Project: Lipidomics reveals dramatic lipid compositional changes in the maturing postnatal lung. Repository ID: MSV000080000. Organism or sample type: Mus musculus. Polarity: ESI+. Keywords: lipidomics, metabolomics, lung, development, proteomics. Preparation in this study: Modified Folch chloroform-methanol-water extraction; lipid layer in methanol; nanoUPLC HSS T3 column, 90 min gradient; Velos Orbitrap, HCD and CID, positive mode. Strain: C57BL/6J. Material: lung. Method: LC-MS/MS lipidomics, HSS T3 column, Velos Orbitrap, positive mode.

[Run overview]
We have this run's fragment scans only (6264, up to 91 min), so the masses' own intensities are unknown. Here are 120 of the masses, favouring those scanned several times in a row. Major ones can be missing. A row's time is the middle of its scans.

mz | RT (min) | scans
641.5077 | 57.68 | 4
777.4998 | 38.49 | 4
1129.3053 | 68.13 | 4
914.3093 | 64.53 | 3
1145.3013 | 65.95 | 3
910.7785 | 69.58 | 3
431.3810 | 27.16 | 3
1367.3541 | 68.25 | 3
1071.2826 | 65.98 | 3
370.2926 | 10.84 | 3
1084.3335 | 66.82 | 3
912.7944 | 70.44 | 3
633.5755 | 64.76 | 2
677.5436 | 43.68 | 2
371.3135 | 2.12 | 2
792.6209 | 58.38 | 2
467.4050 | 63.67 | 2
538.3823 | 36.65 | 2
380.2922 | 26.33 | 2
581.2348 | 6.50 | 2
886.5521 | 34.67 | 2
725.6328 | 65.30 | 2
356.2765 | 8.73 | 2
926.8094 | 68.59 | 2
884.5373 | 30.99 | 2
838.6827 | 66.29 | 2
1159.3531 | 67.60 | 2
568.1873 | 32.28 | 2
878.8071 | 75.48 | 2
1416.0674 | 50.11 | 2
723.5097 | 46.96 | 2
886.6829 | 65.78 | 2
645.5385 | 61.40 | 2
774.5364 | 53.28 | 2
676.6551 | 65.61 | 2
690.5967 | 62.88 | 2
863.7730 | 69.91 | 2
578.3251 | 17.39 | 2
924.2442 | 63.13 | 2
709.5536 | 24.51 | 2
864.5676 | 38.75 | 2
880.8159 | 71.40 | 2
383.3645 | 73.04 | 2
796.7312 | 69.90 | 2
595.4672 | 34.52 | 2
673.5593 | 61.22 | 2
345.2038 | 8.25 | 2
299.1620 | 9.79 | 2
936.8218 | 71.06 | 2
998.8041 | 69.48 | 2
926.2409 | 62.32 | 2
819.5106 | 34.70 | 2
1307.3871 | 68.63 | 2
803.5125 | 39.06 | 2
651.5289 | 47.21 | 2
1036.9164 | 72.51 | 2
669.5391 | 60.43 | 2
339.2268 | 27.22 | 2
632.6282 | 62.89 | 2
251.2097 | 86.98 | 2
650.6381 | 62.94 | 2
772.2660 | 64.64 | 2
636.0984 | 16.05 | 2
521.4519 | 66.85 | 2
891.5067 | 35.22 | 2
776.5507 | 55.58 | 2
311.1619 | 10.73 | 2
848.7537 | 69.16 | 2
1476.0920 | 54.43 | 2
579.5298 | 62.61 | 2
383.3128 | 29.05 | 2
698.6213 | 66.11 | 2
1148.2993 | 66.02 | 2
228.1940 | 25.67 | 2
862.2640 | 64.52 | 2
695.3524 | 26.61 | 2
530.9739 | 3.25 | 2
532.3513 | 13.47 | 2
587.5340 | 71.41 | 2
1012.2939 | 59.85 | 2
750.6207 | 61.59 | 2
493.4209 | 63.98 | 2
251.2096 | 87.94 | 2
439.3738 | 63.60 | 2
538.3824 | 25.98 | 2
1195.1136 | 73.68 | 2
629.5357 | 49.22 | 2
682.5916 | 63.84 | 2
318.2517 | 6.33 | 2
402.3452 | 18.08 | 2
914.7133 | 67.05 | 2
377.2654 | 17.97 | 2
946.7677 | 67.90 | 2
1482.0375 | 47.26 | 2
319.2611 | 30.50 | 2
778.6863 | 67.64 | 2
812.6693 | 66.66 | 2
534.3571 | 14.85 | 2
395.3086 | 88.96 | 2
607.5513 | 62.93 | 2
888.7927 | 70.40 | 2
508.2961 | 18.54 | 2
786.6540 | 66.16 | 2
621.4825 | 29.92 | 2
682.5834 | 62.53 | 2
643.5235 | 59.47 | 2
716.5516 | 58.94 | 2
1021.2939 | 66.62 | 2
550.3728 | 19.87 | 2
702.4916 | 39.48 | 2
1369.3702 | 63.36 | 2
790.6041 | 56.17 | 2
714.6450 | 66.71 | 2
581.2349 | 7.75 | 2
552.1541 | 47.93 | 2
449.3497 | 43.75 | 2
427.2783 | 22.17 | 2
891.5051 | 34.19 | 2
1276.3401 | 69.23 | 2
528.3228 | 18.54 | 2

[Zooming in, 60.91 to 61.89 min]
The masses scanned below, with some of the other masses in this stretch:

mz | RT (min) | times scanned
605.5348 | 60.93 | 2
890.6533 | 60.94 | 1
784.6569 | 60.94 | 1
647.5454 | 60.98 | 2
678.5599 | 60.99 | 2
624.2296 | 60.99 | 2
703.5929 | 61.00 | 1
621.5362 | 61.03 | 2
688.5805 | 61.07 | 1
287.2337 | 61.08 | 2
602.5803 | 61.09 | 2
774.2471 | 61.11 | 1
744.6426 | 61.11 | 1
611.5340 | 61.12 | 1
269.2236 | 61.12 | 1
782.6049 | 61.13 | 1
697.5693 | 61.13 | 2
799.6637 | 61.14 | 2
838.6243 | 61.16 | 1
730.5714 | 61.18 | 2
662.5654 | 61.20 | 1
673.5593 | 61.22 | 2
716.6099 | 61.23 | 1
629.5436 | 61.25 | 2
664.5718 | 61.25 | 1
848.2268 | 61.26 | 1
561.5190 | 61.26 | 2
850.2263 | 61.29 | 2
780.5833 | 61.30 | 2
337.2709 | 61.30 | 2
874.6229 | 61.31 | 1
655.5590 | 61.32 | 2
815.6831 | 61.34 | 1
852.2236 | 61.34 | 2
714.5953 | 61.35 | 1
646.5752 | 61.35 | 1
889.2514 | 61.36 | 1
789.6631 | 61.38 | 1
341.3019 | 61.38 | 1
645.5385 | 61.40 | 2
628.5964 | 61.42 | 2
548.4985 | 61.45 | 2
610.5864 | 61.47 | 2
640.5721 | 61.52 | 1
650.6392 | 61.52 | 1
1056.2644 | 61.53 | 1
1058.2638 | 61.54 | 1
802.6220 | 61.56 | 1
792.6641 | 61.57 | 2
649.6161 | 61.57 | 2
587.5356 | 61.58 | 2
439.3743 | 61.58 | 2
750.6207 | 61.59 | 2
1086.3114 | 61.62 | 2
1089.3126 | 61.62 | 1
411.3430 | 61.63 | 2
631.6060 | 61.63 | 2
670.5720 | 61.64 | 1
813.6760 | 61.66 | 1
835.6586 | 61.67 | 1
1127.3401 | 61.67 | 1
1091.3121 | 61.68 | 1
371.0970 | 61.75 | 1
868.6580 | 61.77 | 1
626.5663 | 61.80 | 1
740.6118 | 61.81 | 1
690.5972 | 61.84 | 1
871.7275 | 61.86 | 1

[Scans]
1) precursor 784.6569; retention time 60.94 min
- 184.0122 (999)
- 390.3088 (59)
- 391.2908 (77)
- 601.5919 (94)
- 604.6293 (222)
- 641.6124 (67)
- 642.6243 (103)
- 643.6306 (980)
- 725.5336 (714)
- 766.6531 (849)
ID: Best ion formula, uncertain: C46H90NO8+. This scan alone may not settle the call.

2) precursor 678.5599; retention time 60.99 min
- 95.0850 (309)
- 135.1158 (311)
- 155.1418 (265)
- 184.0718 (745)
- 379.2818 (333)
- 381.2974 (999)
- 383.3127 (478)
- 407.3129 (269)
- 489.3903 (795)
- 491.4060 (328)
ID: [M+NH4]+ of TG 38:3, C41H72O6 (rule-based lipid annotation).
Peak assignments:
- 95.0850 C7H11+
- 135.1158 C10H15+
- 155.1418 C10H19O+
- 379.2818 C23H39O4+
- 381.2974 C23H41O4+
- 383.3127 C23H43O4+
- 407.3129 C25H43O4+
- 489.3903 C31H53O4+
- 491.4060 C31H55O4+

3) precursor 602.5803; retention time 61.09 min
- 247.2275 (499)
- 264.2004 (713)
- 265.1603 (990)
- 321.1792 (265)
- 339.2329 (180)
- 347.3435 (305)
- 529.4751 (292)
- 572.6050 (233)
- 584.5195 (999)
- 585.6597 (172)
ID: Ion formula C40H76NO2+; adduct and structure open. This scan alone may not settle the call. Some main peaks are unassigned, so the spectrum may be mixed.

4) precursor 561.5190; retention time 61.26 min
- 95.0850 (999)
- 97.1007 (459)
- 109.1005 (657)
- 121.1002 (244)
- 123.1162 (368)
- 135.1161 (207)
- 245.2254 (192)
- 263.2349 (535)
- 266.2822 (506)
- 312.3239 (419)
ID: Ranked ion formulas (unconfirmed): C37H69O3+, score 0.72. Under C37H69O3+: fragment formulas: 263.2349 C18H31O+, 245.2254 C18H29+, 135.1161 C10H15+, 123.1162 C9H15+, 121.1002 C9H13+, 109.1005 C8H13+, 97.1007 C7H13+, 95.0850 C7H11+. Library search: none.

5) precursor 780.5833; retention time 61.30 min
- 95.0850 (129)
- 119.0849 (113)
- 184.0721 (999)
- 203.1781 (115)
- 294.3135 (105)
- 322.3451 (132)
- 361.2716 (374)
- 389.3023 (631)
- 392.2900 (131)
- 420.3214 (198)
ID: Ion formula C45H83NO7P+; adduct and structure open. Estimated probability 1.00. Class: Glycerophospholipids.
Peak assignments:
- 95.0850 C7H11+
- 119.0849 C9H11+
- 184.0721 C5H15NO4P+
- 203.1781 C15H23+
- 294.3135 C20H40N+
- 322.3451 C22H44N+
- 361.2716 C23H37O3+
- 389.3023 C25H41O3+
- 392.2900 C20H43NO4P+
- 420.3214 C22H47NO4P+

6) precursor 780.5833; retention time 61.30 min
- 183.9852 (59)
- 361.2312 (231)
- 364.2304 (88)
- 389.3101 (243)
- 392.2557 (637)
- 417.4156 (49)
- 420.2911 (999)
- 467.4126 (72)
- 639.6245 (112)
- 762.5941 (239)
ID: Best ion formula, uncertain: C45H83NO7P+. Estimated probability 0.72. Class: Glycerophospholipids.
Peak assignments:
- 392.2557 C26H34NO2+

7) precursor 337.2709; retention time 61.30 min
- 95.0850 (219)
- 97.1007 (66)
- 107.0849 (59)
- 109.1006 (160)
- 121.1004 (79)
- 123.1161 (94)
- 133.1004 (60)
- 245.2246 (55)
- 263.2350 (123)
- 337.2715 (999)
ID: Probably MG 18:2, C21H38O4, as [M+H-H2O]+. Estimated probability 0.72.
Peak assignments:
- 95.0850 C7H11+
- 97.1007 C7H13+
- 107.0849 C8H11+
- 109.1006 C8H13+
- 121.1004 C9H13+
- 123.1161 C9H15+
- 133.1004 C10H13+
- 245.2246 C18H29+ loss of C3H8O3
- 263.2350 C18H31O+ loss of C3H6O2
- 337.2715 C21H37O3+ (precursor)

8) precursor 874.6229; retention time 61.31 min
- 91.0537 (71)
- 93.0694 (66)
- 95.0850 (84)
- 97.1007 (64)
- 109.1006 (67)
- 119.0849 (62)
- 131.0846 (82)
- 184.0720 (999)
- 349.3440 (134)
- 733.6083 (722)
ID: Ion formula C51H89NO8P+; adduct and structure open. Estimated probability 0.93. Class: Glycerophospholipids.
Peak assignments:
- 91.0537 C7H7+
- 93.0694 C7H9+
- 95.0850 C7H11+
- 97.1007 C7H13+
- 109.1006 C8H13+
- 119.0849 C9H11+
- 131.0846 C10H11+
- 184.0720 C5H15NO4P+
- 349.3440 C24H45O+
- 733.6083 C49H81O4+

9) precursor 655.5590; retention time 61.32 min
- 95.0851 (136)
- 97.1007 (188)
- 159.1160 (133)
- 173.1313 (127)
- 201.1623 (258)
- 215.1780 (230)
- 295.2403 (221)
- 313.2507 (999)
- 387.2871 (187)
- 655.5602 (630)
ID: Ion formula C43H75O4+; adduct and structure open. Estimated probability 0.93. Class: Glycerolipids.
Peak assignments:
- 95.0851 C7H11+
- 97.1007 C7H13+
- 159.1160 C12H15+
- 173.1313 C13H17+
- 201.1623 C15H21+
- 215.1780 C16H23+
- 295.2403 C22H31+
- 313.2507 C22H33O+
- 387.2871 C25H39O3+
- 655.5602 C43H75O4+ (precursor)

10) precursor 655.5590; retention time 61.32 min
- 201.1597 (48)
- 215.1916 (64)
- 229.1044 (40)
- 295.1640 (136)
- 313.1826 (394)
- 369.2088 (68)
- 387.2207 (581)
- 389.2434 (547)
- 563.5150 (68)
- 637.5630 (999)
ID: Ion formula C43H75O4+; adduct and structure open. This scan alone may not settle the call. Some main peaks are unassigned, so the spectrum may be mixed.

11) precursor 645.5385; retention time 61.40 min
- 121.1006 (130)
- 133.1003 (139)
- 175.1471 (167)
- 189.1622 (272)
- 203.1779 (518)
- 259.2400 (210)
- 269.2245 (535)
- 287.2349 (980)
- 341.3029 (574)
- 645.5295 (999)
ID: Ranked ion formulas (unconfirmed): C41H73O5+, score 0.79. The first would be C41H72O5 as [M+H]+. Under C41H73O5+: fragment formulas: 341.3029 C21H41O3+, 287.2349 C20H31O+, 269.2245 C20H29+, 259.2400 C19H31+, 203.1779 C15H23+, 189.1622 C14H21+, 175.1471 C13H19+, 133.1003 C10H13+, 121.1006 C9H13+. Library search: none.

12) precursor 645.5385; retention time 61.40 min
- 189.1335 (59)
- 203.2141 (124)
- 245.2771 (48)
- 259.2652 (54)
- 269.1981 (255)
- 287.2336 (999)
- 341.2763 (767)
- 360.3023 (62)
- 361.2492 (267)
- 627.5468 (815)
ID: Ion formula C41H73O5+; adduct and structure open. This scan alone may not settle the call. Some main peaks are unassigned, so the spectrum may be mixed.

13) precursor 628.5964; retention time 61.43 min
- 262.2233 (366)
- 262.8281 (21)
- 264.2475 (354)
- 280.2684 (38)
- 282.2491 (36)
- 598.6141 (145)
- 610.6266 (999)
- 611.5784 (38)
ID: Ion formula C42H78NO2+; adduct and structure open. This scan alone may not settle the call. Some main peaks are unassigned, so the spectrum may be mixed.

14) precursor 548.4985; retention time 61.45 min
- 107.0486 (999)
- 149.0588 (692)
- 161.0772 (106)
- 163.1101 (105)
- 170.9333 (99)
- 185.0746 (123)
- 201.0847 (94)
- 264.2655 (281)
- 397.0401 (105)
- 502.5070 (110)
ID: [M+NH4]+ of C35H62O3; a weak lead is Irganox 1076, CCCCCCCCCCCCCCCCCCOC(=O)CCc1cc(C(C)(C)C)c(O)c(C(C)(C)C)c1 or something close to it. Estimated probability 0.62. Class: Fatty Acyls. This scan alone may not settle the call.
Peak assignments:
- 107.0486 C7H7O+
- 149.0588 C9H9O2+
- 163.1101 C11H15O+

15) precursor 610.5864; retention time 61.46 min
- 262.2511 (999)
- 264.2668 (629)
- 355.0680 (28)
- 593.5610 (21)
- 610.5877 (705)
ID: Best ion formula, uncertain: C42H76NO+. Estimated probability 0.60.
Peak assignments:
- 262.2511 C18H32N+
- 264.2668 C18H34N+
- 610.5877 C42H76NO+ (precursor)

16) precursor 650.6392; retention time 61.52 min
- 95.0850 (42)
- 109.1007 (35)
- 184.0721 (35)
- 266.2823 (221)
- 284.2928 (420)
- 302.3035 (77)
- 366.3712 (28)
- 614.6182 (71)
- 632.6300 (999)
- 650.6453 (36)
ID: Ion C42H84NO3+, likely [M+H]+ of C42H83NO3; structure open. Estimated probability 1.00.
Peak assignments:
- 95.0850 C7H11+
- 266.2823 C18H36N+
- 284.2928 C18H38NO+
- 302.3035 C18H40NO2+
- 614.6182 C42H80NO+ loss of 2 H2O
- 632.6300 C42H82NO2+ loss of H2O
- 650.6453 C42H84NO3+ (precursor)

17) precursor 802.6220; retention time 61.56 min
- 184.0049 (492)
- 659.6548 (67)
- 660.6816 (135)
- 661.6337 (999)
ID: Best ion formula, uncertain: C45H89NO8P+. This scan alone may not settle the call. Estimated probability 0.78.

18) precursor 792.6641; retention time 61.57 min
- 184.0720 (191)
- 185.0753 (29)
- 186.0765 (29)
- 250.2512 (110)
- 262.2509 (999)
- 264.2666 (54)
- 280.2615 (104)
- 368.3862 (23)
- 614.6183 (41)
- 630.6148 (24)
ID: A weak lead: HexCer 42:2;O2, C48H91NO8, [M+H-H2O]+. Estimated probability 0.61.
Peak assignments:
- 250.2512 C17H32N+
- 262.2509 C18H32N+
- 264.2666 C18H34N+
- 280.2615 C18H34NO+
- 614.6183 C42H80NO+

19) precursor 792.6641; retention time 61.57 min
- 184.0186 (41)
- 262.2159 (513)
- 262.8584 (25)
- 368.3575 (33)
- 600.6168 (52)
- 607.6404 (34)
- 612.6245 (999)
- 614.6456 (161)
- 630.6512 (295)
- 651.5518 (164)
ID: A weak lead: HexCer 42:2;O2, C48H91NO8, [M+H-H2O]+. Estimated probability 0.69.
Peak assignments:
- 262.2159 C17H28NO+
- 612.6245 C39H82NO3+
- 630.6512 C43H84NO+
- 651.5518 C40H75O6+

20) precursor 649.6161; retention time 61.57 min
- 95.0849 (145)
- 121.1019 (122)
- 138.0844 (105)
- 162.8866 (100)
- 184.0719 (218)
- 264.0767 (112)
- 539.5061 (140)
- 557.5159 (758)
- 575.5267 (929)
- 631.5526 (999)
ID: Likely inorganic or metal-containing ion. Estimated probability 0.65.

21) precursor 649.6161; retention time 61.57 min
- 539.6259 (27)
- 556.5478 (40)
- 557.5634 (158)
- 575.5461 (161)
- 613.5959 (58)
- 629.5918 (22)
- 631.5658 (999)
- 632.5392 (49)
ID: Likely inorganic or metal-containing ion. Estimated probability 0.65.

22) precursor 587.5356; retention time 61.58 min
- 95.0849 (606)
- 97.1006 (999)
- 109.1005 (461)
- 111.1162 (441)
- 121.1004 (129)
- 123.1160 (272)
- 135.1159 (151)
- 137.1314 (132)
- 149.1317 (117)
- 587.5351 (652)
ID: Ranked ion formulas (unconfirmed): C39H71O3+, score 0.88. The first would be C39H70O3 as [M+H]+. Under C39H71O3+: assigned ions: 149.1317 C11H17+, 137.1314 C10H17+, 135.1159 C10H15+, 123.1160 C9H15+, 121.1004 C9H13+, 111.1162 C8H15+, 109.1005 C8H13+, 97.1006 C7H13+, 95.0849 C7H11+. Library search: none.

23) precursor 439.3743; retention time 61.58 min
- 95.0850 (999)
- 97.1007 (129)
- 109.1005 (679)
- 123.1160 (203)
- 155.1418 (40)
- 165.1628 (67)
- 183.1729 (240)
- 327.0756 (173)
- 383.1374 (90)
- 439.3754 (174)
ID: Best ion formula, uncertain: C27H51O4+. Estimated probability 0.80. Class: Glycerolipids.
Peak assignments:
- 95.0850 C7H11+
- 97.1007 C7H13+
- 109.1005 C8H13+
- 123.1160 C9H15+
- 155.1418 C10H19O+
- 165.1628 C12H21+
- 183.1729 C12H23O+
- 439.3754 C27H51O4+ (precursor)

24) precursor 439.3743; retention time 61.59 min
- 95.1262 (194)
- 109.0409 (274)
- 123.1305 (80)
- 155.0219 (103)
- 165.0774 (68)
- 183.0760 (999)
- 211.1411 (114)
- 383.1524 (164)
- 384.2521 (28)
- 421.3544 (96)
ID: Best ion formula, uncertain: C27H51O4+. This scan alone may not settle the call. Some main peaks are unassigned, so the spectrum may be mixed.

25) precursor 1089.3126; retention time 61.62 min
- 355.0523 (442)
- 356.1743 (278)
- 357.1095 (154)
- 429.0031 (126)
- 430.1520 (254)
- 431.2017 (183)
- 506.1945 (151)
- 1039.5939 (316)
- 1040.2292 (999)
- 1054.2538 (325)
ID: Best ion formula, uncertain: C54H57O24+.

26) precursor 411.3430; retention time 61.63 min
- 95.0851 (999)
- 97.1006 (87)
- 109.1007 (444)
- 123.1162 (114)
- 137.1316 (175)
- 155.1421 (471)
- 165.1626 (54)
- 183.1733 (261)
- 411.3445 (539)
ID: Best ion formula, uncertain: C25H47O4+.
Peak assignments:
- 95.0851 C7H11+
- 97.1006 C7H13+
- 109.1007 C8H13+
- 123.1162 C9H15+
- 137.1316 C10H17+
- 155.1421 C10H19O+
- 165.1626 C12H21+
- 183.1733 C12H23O+
- 411.3445 C25H47O4+ (precursor)

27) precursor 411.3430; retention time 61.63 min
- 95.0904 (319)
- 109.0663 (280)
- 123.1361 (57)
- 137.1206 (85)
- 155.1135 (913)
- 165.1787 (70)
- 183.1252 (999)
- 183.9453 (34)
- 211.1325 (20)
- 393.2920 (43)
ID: Ion formula C25H47O4+; adduct and structure open. This scan alone may not settle the call. Some main peaks are unassigned, so the spectrum may be mixed.

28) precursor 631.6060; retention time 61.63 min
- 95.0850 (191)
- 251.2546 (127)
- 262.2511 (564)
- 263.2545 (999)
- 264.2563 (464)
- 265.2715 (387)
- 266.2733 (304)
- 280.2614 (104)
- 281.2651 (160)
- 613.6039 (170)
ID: Low-mass fragments fit 95.0850 C7H11+. No formula scored well. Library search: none.

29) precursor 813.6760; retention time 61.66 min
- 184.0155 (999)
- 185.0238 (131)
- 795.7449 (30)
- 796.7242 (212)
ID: Probably SM 42:2;O2, C47H93N2O6P, as [M+H]+. This ion alone may not settle the call. Estimated probability 0.89.
Peak assignments:
- 184.0155 C7H7NO3P+

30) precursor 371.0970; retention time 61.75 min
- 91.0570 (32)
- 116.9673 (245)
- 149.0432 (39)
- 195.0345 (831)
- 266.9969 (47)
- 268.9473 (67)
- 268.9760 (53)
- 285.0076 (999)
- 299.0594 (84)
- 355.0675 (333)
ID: Likely siloxane background ion. Estimated probability 0.95.

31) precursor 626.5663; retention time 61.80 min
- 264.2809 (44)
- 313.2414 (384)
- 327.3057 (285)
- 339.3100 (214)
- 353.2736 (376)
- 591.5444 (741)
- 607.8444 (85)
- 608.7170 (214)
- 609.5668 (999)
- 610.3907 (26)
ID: Best ion formula, uncertain: C38H76NO5+.

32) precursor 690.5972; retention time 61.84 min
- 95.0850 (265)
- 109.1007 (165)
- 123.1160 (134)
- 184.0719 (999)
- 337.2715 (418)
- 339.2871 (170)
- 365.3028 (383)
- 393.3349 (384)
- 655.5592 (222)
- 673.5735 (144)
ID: Lipid: DG 40:4 (C43H76O5, [M+NH4]+).
Peak assignments:
- 95.0850 C7H11+
- 109.1007 C8H13+
- 123.1160 C9H15+
- 337.2715 C21H37O3+
- 339.2871 C21H39O3+
- 365.3028 C23H41O3+
- 393.3349 C25H45O3+
- 655.5592 C43H75O4+ loss of H2O + NH3
- 673.5735 C43H77O5+ loss of NH3

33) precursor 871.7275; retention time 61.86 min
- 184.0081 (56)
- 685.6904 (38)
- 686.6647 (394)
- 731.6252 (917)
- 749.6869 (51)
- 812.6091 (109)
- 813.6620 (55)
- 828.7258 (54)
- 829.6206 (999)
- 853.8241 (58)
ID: Best ion formula, uncertain: C50H99N2O9+. This ion alone may not settle the call. Estimated probability 0.66.
Peak assignments:
- 184.0081 C3H6NO8+
- 828.7258 C49H98NO8+ loss of HNCO

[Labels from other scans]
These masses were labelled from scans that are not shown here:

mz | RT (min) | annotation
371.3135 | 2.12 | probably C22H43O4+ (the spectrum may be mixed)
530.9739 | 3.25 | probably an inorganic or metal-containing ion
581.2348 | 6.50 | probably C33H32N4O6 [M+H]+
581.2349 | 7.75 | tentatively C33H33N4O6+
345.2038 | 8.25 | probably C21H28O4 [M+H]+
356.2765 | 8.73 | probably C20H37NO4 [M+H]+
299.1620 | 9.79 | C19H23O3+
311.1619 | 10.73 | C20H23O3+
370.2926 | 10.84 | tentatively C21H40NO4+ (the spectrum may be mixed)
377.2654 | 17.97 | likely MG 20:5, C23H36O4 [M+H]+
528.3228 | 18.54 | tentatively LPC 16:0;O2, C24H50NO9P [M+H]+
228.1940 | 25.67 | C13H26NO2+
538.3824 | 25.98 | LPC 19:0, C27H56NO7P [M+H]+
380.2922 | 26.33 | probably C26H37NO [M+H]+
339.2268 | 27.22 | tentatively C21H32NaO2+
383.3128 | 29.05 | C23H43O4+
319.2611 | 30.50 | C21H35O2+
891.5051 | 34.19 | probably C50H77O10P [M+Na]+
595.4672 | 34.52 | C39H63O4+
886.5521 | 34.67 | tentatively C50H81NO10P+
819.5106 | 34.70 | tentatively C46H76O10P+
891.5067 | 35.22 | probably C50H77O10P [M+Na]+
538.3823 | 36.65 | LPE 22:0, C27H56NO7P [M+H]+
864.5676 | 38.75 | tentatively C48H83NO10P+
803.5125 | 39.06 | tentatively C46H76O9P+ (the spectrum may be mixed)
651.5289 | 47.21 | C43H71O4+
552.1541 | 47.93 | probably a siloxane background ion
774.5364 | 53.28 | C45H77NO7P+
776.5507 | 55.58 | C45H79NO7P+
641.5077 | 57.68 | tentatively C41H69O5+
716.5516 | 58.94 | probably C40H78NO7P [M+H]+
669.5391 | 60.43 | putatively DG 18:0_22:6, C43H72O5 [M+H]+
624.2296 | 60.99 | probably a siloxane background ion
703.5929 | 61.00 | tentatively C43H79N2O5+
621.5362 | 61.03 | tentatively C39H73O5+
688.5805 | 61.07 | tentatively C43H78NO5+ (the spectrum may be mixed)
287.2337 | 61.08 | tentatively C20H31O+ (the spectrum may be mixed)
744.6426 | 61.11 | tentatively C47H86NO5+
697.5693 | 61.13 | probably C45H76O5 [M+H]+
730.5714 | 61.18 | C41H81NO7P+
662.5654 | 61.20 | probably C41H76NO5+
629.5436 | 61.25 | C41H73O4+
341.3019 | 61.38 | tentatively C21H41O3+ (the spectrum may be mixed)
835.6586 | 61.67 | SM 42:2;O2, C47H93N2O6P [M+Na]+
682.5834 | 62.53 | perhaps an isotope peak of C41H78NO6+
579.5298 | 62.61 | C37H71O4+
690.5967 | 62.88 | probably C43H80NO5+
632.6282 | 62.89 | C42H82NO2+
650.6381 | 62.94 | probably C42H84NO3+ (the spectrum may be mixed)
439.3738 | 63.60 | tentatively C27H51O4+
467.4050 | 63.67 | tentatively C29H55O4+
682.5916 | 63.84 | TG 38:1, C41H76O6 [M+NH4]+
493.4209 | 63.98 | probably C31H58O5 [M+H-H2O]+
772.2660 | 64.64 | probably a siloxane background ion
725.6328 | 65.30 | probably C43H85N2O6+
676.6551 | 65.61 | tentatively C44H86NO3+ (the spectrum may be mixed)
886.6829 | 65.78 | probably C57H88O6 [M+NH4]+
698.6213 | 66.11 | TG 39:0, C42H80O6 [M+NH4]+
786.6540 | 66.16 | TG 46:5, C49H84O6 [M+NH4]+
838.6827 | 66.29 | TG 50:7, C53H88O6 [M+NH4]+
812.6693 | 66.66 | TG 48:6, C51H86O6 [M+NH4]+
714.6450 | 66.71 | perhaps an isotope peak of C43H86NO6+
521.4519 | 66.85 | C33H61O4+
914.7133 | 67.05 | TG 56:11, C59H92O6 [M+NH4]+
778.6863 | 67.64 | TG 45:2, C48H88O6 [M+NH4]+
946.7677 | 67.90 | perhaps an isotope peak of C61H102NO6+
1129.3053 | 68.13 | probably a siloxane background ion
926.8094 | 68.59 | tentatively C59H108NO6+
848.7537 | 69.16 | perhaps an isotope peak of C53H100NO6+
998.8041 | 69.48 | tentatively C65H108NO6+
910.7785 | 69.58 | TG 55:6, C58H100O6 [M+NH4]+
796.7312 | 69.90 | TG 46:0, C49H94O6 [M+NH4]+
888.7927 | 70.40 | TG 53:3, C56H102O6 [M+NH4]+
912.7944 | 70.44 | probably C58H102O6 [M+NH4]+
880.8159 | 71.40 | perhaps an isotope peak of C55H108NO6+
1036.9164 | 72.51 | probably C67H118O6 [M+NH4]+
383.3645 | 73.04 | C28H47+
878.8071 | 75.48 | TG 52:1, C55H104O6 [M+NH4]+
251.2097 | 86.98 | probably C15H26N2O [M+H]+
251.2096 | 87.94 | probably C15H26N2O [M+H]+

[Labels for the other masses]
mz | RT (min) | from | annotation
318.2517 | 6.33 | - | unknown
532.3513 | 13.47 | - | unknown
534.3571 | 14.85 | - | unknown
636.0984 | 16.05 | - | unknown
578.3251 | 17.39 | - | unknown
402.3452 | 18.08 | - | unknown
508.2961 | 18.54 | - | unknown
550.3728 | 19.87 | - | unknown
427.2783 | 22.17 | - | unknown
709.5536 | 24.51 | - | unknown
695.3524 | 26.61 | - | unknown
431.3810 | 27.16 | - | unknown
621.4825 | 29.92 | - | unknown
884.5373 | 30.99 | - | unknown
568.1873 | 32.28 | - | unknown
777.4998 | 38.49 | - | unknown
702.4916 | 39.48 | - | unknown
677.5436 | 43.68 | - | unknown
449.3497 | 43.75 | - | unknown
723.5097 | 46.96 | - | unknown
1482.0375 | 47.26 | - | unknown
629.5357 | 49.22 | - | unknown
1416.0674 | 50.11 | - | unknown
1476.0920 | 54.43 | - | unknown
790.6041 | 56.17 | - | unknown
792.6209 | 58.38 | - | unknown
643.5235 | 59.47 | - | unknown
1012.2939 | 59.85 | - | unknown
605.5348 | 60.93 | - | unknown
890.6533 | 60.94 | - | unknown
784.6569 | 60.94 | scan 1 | tentatively C46H90NO8+
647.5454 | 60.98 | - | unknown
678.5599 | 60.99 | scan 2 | TG 38:3, C41H72O6 [M+NH4]+
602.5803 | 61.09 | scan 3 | probably C40H76NO2+ (the spectrum may be mixed)
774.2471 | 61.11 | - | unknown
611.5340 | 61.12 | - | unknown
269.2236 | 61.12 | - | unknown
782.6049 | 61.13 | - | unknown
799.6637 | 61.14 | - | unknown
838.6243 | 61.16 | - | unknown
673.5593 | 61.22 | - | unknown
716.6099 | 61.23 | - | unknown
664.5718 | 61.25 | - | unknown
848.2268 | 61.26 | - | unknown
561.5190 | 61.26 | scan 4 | unknown
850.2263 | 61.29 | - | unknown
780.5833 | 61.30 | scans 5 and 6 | C45H83NO7P+
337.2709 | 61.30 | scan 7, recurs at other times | likely MG 18:2, C21H38O4 [M+H-H2O]+ (perhaps background, or a peak's tail)
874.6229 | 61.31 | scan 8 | C51H89NO8P+
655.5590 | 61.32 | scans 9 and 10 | C43H75O4+
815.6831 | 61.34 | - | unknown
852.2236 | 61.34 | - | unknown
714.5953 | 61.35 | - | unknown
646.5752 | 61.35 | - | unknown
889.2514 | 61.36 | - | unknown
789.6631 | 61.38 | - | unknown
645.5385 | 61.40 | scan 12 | probably C41H73O5+ (the spectrum may be mixed)
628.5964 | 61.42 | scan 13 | probably C42H78NO2+ (the spectrum may be mixed)
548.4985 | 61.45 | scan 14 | tentatively Irganox 1076 or an isomer, C35H62O3 [M+NH4]+, usually a lab contaminant
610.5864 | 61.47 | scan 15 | tentatively C42H76NO+
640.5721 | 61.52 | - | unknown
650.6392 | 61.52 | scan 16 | probably C42H83NO3 [M+H]+
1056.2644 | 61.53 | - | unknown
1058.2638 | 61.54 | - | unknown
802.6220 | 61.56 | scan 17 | tentatively C45H89NO8P+
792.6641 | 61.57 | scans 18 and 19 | tentatively HexCer 42:2;O2, C48H91NO8 [M+H-H2O]+
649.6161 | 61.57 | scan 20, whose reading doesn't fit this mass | unknown
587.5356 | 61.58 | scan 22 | unknown
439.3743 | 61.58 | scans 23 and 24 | tentatively C27H51O4+
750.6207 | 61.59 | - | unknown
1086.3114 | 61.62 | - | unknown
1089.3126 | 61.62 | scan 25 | tentatively C54H57O24+
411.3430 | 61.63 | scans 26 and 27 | tentatively C25H47O4+
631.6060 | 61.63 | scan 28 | unknown
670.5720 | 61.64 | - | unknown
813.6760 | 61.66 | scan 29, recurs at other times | likely SM 42:2;O2, C47H93N2O6P [M+H]+ (perhaps background, or a peak's tail)
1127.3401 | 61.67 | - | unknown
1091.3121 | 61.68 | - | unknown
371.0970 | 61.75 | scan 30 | probably a siloxane background ion
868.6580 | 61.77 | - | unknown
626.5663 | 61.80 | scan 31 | tentatively C38H76NO5+
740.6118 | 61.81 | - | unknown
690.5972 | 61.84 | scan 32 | DG 40:4, C43H76O5 [M+NH4]+
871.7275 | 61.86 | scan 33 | tentatively C50H99N2O9+
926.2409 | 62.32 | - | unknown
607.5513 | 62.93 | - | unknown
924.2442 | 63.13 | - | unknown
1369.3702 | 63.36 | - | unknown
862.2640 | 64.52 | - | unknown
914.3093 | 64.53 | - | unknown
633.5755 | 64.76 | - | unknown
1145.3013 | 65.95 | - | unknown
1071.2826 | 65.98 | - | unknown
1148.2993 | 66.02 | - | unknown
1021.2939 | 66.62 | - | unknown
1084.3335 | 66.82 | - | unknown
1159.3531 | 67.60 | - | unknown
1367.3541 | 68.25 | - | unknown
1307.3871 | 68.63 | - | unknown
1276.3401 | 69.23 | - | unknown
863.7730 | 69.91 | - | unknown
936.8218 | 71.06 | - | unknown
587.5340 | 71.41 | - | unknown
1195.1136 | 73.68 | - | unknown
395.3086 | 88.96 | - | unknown